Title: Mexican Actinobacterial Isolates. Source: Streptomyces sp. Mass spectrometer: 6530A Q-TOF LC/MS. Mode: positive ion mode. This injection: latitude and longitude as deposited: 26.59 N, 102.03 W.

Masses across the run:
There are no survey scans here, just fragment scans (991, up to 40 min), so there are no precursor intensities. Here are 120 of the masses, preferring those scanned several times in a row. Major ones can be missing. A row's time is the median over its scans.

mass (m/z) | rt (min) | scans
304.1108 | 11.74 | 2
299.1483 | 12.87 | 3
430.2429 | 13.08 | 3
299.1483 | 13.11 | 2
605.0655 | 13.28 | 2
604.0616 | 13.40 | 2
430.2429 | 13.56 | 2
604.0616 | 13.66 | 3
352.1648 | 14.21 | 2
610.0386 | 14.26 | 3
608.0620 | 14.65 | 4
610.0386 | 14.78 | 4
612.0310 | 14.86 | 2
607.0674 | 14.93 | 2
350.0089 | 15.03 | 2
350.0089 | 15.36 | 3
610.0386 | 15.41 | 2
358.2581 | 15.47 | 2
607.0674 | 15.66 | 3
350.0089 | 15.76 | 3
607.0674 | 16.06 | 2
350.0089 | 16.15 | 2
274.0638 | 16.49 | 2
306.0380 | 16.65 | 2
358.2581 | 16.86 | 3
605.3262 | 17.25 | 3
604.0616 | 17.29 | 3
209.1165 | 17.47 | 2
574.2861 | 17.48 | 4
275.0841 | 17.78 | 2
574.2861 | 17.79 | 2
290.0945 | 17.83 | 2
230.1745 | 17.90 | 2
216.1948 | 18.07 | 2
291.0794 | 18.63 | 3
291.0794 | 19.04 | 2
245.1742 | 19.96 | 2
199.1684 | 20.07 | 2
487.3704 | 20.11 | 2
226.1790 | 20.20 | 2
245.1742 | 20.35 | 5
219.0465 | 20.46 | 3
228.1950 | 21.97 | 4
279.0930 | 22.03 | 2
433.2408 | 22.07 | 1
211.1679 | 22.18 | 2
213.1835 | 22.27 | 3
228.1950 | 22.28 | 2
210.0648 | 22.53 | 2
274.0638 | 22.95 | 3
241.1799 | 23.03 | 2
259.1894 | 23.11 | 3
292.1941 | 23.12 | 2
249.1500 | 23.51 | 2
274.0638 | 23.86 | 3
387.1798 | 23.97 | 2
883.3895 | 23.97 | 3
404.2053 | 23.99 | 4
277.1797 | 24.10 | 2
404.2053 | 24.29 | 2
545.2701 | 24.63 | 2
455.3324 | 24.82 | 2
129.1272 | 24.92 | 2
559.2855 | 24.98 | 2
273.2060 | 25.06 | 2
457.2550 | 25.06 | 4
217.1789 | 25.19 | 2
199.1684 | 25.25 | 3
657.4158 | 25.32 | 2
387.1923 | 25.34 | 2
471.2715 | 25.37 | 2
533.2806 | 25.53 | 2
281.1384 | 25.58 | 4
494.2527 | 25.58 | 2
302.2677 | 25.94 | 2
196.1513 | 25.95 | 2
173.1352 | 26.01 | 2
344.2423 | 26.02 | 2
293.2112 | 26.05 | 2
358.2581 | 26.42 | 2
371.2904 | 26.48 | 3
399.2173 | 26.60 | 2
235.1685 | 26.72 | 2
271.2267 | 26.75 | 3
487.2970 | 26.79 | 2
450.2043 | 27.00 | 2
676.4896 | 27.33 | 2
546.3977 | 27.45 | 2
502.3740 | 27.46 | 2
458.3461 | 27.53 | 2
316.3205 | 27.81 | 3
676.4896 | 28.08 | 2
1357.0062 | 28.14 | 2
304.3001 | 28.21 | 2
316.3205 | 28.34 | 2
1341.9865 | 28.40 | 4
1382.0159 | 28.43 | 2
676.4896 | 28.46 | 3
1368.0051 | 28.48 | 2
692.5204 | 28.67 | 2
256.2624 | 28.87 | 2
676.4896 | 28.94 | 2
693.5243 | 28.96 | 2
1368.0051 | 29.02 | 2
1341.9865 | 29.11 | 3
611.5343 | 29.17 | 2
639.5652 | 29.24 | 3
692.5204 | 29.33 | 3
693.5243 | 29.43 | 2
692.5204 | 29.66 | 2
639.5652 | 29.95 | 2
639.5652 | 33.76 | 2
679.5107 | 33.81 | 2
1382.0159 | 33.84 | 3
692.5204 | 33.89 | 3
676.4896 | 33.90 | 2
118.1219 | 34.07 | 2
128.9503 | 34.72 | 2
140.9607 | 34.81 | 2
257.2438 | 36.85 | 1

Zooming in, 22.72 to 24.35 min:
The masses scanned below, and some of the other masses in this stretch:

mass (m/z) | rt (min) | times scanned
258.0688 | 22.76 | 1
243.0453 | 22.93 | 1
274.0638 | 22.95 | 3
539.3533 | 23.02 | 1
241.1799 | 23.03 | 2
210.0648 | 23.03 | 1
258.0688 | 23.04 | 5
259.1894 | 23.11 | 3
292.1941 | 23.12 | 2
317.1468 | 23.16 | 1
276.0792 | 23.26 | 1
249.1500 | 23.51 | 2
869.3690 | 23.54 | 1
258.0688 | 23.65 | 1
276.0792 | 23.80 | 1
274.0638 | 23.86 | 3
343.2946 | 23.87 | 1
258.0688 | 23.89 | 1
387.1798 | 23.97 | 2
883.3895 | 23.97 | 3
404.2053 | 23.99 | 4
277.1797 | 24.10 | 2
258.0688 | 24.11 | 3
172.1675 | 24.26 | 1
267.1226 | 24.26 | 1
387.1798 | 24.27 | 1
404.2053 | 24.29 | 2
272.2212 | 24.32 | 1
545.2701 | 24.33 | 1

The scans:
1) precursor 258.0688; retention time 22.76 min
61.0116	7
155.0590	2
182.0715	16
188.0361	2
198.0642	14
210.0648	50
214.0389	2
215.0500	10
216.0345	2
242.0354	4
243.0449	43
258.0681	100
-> C13H12N3OS+; most likely C13H11N3OS as [M+H]+. No structure assigned. Estimated probability 0.96.
Assigned peaks:
- 61.0116 C2H5S+
- 155.0590 C10H7N2+
- 182.0715 C11H8N3+ loss of C2H4OS
- 198.0642 C11H8N3O+ loss of C2H4S
- 210.0648 C12H8N3O+ loss of CH4S
- 242.0354 C12H8N3OS+ loss of CH4
- 258.0681 C13H12N3OS+ (precursor)

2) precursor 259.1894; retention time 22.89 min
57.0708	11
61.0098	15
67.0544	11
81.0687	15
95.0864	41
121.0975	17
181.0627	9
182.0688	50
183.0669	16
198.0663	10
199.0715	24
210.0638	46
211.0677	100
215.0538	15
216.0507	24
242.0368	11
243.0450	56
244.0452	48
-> Best ion formula, uncertain: C14H27O4+. A better scan would help confirm this.

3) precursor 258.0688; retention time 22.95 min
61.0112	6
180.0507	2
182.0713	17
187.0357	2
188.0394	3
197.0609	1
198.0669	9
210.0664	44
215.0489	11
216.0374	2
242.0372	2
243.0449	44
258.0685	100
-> C13H12N3OS+; most likely C13H11N3OS as [M+H]+. No structure assigned. Estimated probability 0.95.
Assigned peaks:
- 61.0112 C2H5S+
- 182.0713 C11H8N3+ loss of C2H4OS
- 210.0664 C12H8N3O+ loss of CH4S
- 242.0372 C12H8N3OS+ loss of CH4
- 258.0685 C13H12N3OS+ (precursor)

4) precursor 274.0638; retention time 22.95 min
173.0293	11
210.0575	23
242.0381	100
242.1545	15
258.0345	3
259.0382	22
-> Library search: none. Tentative formulas, best first: C13H12N3O2S+, score 0.81. The first would be C13H11N3O2S as [M+H]+. Losses from the precursor: CH4O to 242.0381.

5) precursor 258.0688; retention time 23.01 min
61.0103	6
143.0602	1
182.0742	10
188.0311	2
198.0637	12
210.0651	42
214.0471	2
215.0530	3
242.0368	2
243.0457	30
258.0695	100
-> C13H12N3OS+; most likely C13H11N3OS as [M+H]+. No structure assigned. Estimated probability 0.95.
Assigned peaks:
- 61.0103 C2H5S+
- 198.0637 C11H8N3O+ loss of C2H4S
- 210.0651 C12H8N3O+ loss of CH4S
- 242.0368 C12H8N3OS+ loss of CH4
- 258.0695 C13H12N3OS+ (precursor)

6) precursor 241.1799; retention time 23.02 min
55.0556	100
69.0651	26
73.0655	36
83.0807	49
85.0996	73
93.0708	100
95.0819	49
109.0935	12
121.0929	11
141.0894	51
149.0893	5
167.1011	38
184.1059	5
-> C14H25O3+; most likely C14H24O3 as [M+H]+. No structure assigned. Estimated probability 0.71.
Assigned peaks:
- 55.0556 C4H7+
- 73.0655 C4H9O+
- 85.0996 C6H13+
- 93.0708 C7H9+
- 141.0894 C8H13O2+

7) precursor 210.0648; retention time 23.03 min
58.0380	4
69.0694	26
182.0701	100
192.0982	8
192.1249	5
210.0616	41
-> Ion formula C12H8N3O+; adduct and structure open. Possibly formed in the source. Estimated probability 0.95.
Assigned peaks:
- 182.0701 C11H8N3+ loss of CO

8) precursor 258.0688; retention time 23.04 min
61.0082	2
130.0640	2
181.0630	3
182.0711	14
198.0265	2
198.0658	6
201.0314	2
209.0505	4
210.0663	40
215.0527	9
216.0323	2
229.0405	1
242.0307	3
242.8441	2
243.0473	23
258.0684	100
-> C13H12N3OS+; most likely C13H11N3OS as [M+H]+. No structure assigned. Estimated probability 0.95.
Assigned peaks:
- 130.0640 C9H8N+
- 182.0711 C11H8N3+ loss of C2H4OS
- 198.0658 C11H8N3O+ loss of C2H4S
- 210.0663 C12H8N3O+ loss of CH4S
- 258.0684 C13H12N3OS+ (precursor)

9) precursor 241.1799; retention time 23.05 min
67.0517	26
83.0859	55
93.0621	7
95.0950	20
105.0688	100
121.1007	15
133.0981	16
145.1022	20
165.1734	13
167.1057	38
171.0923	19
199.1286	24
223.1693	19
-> Best ion formula, uncertain: C14H25O3+. A better scan would help confirm this. Estimated probability 0.70.
Assigned peaks:
- 83.0859 C6H11+
- 105.0688 C8H9+
- 121.1007 C9H13+
- 145.1022 C11H13+
- 167.1057 C10H15O2+ loss of C4H10O
- 223.1693 C14H23O2+ loss of H2O

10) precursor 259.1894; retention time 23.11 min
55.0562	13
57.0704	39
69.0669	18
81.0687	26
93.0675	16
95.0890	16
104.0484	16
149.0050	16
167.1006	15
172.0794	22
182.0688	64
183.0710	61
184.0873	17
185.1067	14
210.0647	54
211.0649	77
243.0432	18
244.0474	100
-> Best ion formula, uncertain: C14H27O4+. A better scan would help confirm this. Much of the strong signal is not assigned to this ion.

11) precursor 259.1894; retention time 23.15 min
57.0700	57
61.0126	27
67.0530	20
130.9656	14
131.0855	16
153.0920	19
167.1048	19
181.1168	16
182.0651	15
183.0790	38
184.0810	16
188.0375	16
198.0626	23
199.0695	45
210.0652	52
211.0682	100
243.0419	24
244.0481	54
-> Best ion formula, uncertain: C14H27O4+. A better scan would help confirm this. Much of the strong signal is not assigned to this ion.

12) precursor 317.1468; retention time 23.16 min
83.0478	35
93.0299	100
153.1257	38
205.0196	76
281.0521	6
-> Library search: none. Tentative formulas, best first: C10H26N2O7P+, score 0.12.

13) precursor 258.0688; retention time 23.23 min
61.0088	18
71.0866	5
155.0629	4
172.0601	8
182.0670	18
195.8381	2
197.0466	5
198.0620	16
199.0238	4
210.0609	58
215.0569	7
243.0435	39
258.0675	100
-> Ion formula C13H12N3OS+; adduct and structure open. A better scan would help confirm this.

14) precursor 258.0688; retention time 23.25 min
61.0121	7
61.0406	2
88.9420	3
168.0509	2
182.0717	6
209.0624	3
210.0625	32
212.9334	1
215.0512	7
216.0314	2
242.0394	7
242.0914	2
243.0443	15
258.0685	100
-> C13H12N3OS+; most likely C13H11N3OS as [M+H]+. No structure assigned.

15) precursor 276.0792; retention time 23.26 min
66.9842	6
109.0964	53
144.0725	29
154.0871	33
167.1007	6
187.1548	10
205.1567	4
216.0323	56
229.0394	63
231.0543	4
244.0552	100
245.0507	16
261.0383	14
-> Best ion formula, uncertain: C13H14N3O2S+. A better scan would help confirm this.

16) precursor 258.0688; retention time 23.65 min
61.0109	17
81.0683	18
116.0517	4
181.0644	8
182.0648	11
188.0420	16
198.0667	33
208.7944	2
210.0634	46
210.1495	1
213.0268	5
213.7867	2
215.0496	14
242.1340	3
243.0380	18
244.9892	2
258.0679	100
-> Best ion formula, uncertain: C13H12N3OS+. A better scan would help confirm this. Estimated probability 0.54.
Assigned peaks:
- 61.0109 C2H5S+
- 198.0667 C11H8N3O+ loss of C2H4S
- 210.0634 C12H8N3O+ loss of CH4S
- 258.0679 C13H12N3OS+ (precursor)

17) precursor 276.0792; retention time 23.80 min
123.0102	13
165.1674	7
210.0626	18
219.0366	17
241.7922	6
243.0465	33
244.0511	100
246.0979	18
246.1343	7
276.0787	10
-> [M+H]+ of C13H13N3O2S; probably Collismycin A, COc1cc(-c2ccccn2)nc(C=NO)c1SC or a near isomer. Estimated probability 0.83.
Assigned peaks:
- 244.0511 C12H10N3OS+ loss of CH4O
- 276.0787 C13H14N3O2S+ (precursor)
Structure candidates for C13H13N3O2S [M+H]+, most likely first:
- Collismycin A, COc1cc(-c2ccccn2)nc(C=NO)c1SC, p=0.30
- other, p=0.70

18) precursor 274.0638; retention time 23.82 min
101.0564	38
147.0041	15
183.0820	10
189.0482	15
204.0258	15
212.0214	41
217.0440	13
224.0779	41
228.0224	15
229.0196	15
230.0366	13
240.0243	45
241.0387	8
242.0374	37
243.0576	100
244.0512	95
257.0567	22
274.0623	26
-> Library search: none. Tentative formulas, best first: C13H12N3O2S+, score 0.47. Losses from the precursor: CH2O to 244.0512, CH4O to 242.0374, C2H6O to 228.0224.

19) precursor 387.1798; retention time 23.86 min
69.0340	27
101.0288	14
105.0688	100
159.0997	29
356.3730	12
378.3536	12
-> C22H27O6+; most likely C22H26O6 as [M+H]+. No structure assigned. A better scan would help confirm this. Estimated probability 0.83.
Assigned peaks:
- 69.0340 C4H5O+
- 105.0688 C8H9+
- 159.0997 C8H15O3+
Structure candidates for C22H26O6 [M+H]+, most likely first:
- Cc1ccc(C2OC3COC(c4ccc(C)cc4)OC3C(C(O)CO)O2)cc1, p=0.41
- Cc1ccc(C2OCC(C3OC(c4ccc(C)cc4)OC3C(O)CO)O2)cc1, p=0.04
- Cc1ccc(C2OCC(C(O)C(O)C3COC(c4ccc(C)cc4)O3)O2)cc1, p=0.03
- other, p=0.52

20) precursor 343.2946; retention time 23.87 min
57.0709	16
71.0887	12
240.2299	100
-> Ion formula C19H39N2O3+; adduct and structure open. Estimated probability 1.00.
Assigned peaks:
- 57.0709 C4H9+
- 240.2299 C15H30NO+

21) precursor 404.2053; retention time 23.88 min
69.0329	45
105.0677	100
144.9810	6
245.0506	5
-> Appears at about the same time as scan 19, and the two masses fit one molecule, C22H26O6, as [M+H]+ there and [M+NH4]+ here. The ion is then C22H30NO6+.

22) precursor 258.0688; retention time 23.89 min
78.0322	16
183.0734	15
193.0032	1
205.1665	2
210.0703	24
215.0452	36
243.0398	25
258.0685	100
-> Best ion formula, uncertain: C13H12N3OS+. Another ion of the same compound would help confirm this.

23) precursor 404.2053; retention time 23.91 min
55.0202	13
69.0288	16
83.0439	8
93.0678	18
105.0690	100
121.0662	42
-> Elutes with scan 19, and the two masses fit one molecule, C22H26O6, as [M+H]+ there and [M+NH4]+ here. The ion is then C22H30NO6+.
Assigned peaks:
- 105.0690 C8H9+
- 121.0662 C8H9O+
Structure candidates for C22H26O6 [M+NH4]+, most likely first:
- Cc1ccc(C2OC3COC(c4ccc(C)cc4)OC3C(C(O)CO)O2)cc1, p=0.44
- Cc1ccc(C2OCC(C(O)C(O)C3COC(c4ccc(C)cc4)O3)O2)cc1, p=0.09
- Cc1ccccc1C1OC2COC(c3ccccc3C)OC2C(C(O)CO)O1, p=0.04
- Cc1ccc(C2OCC(C3OC(c4ccc(C)cc4)OC3C(O)CO)O2)cc1, p=0.03
- other, p=0.40

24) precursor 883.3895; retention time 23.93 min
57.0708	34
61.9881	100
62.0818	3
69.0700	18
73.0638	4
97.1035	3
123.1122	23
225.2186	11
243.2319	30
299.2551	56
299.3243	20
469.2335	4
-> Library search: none. No confident formula. By mass alone: 69.0700 C5H9+, 57.0708 C4H9+.

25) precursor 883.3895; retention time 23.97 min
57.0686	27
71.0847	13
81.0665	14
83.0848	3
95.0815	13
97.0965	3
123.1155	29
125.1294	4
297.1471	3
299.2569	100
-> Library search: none. No confident formula. By mass alone: 71.0847 C5H11+, 57.0686 C4H9+.

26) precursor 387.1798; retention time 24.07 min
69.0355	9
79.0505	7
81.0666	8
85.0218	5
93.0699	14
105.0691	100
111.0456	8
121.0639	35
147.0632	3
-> C22H27O6+; most likely C22H26O6 as [M+H]+. No structure assigned. Estimated probability 0.71.
Assigned peaks:
- 93.0699 C7H9+
- 105.0691 C8H9+
- 111.0456 C6H7O2+
- 121.0639 C8H9O+
Structure candidates for C22H26O6 [M+H]+, most likely first:
- Cc1ccc(C2OC3COC(c4ccc(C)cc4)OC3C(C(O)CO)O2)cc1, p=0.34
- Cc1ccccc1C1(C)OC2COC(c3ccccc3)OC2C(C(O)CO)O1, p=0.11
- Cc1ccc(C2OCC(C(O)C(O)C3COC(c4ccc(C)cc4)O3)O2)cc1, p=0.06
- CC1(c2ccccc2)OC2COC(C)(c3ccccc3)OC2C(C(O)CO)O1, p=0.05
- Cc1ccc(C2OCC(C3OC(c4ccc(C)cc4)OC3C(O)CO)O2)cc1, p=0.04
- other, p=0.40

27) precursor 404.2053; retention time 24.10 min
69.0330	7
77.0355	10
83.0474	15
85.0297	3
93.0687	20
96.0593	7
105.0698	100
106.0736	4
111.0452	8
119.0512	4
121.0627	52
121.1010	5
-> This mass peaks at the same time as that of scan 19, and together they fit one molecule, C22H26O6, as [M+H]+ there and [M+NH4]+ here. The ion is then C22H30NO6+.
Assigned peaks:
- 69.0330 C4H5O+
- 83.0474 C5H7O+
- 93.0687 C7H9+
- 105.0698 C8H9+
- 111.0452 C6H7O2+
- 121.0627 C8H9O+
- 121.1010 C9H13+
Structure candidates for C22H26O6 [M+NH4]+, most likely first:
- Cc1ccc(C2OC3COC(c4ccc(C)cc4)OC3C(C(O)CO)O2)cc1, p=0.45
- Cc1ccc(C2OCC(C(O)C(O)C3COC(c4ccc(C)cc4)O3)O2)cc1, p=0.09
- Cc1ccccc1C1OC2COC(c3ccccc3C)OC2C(C(O)CO)O1, p=0.04
- Cc1ccc(C2OCC(C3OC(c4ccc(C)cc4)OC3C(O)CO)O2)cc1, p=0.03
- other, p=0.39

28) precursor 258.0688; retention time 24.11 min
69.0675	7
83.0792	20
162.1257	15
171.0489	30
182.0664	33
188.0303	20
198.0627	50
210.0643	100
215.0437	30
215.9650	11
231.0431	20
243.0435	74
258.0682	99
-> Best ion formula, uncertain: C13H12N3OS+. Another ion of the same compound would help confirm this. Estimated probability 0.57.
Assigned peaks:
- 210.0643 C12H8N3O+ loss of CH4S
- 258.0682 C13H12N3OS+ (precursor)

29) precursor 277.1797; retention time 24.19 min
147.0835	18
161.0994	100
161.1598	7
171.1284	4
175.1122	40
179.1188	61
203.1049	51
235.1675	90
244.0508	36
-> Ion formula C17H25O3+; adduct and structure open. A better scan would help confirm this. Much of the strong signal is not assigned to this ion.

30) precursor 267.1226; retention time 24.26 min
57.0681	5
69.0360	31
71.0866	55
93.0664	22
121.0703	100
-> Best ion formula, uncertain: C14H19O5+. A better scan would help confirm this. Much of the strong signal is not assigned to this ion.

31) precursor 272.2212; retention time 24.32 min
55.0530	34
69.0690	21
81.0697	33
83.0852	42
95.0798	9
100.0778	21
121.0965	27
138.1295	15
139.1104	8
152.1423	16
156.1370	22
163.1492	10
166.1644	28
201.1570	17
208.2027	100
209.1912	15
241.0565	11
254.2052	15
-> Best ion formula, uncertain: C15H30NO3+.

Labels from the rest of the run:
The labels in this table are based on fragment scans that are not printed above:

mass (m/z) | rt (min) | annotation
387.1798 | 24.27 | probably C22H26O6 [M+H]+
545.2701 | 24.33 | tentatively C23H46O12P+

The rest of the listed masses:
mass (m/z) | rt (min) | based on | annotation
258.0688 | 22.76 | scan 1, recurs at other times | probably C13H11N3OS [M+H]+ (perhaps background, or a peak's tail)
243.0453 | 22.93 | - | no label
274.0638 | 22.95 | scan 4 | no label
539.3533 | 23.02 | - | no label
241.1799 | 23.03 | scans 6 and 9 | probably C14H24O3 [M+H]+
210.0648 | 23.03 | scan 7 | probably C12H8N3O+
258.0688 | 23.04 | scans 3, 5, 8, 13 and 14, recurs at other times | probably C13H11N3OS [M+H]+ (perhaps background, or a peak's tail)
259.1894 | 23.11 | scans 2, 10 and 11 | tentatively C14H27O4+
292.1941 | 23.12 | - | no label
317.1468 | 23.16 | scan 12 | no label
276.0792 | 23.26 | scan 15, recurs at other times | tentatively C13H14N3O2S+ (perhaps background, or a peak's tail)
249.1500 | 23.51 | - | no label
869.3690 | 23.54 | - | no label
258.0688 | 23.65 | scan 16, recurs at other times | tentatively C13H12N3OS+ (perhaps background, or a peak's tail)
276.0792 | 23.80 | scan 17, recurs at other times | likely Collismycin A or an isomer, C13H13N3O2S [M+H]+ (perhaps background, or a peak's tail)
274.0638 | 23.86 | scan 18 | no label
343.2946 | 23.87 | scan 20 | C19H39N2O3+
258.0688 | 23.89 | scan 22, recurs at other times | tentatively C13H12N3OS+ (perhaps background, or a peak's tail)
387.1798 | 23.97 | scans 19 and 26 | probably C22H26O6 [M+H]+
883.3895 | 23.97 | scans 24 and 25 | no label
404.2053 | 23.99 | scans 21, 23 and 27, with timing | probably [M+NH4]+ of the molecule that gives 387.1798 (C22H26O6)
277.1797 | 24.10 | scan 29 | probably C17H25O3+ (the spectrum may be mixed)
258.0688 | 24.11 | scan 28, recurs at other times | tentatively C13H12N3OS+ (perhaps background, or a peak's tail)
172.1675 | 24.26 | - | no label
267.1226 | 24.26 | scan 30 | tentatively C14H19O5+ (the spectrum may be mixed)
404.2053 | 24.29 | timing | probably [M+NH4]+ of the molecule that gives 387.1798 (C22H26O6)
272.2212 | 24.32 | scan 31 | tentatively C15H30NO3+

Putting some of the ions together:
- At 23.97 min, 2 masses probably come from one molecule, C22H26O6: 387.1798 [M+H]+ and 404.2053 [M+NH4]+.
- At 24.27 min, 2 masses probably come from one molecule, C22H26O6: 387.1798 [M+H]+ and 404.2053 [M+NH4]+.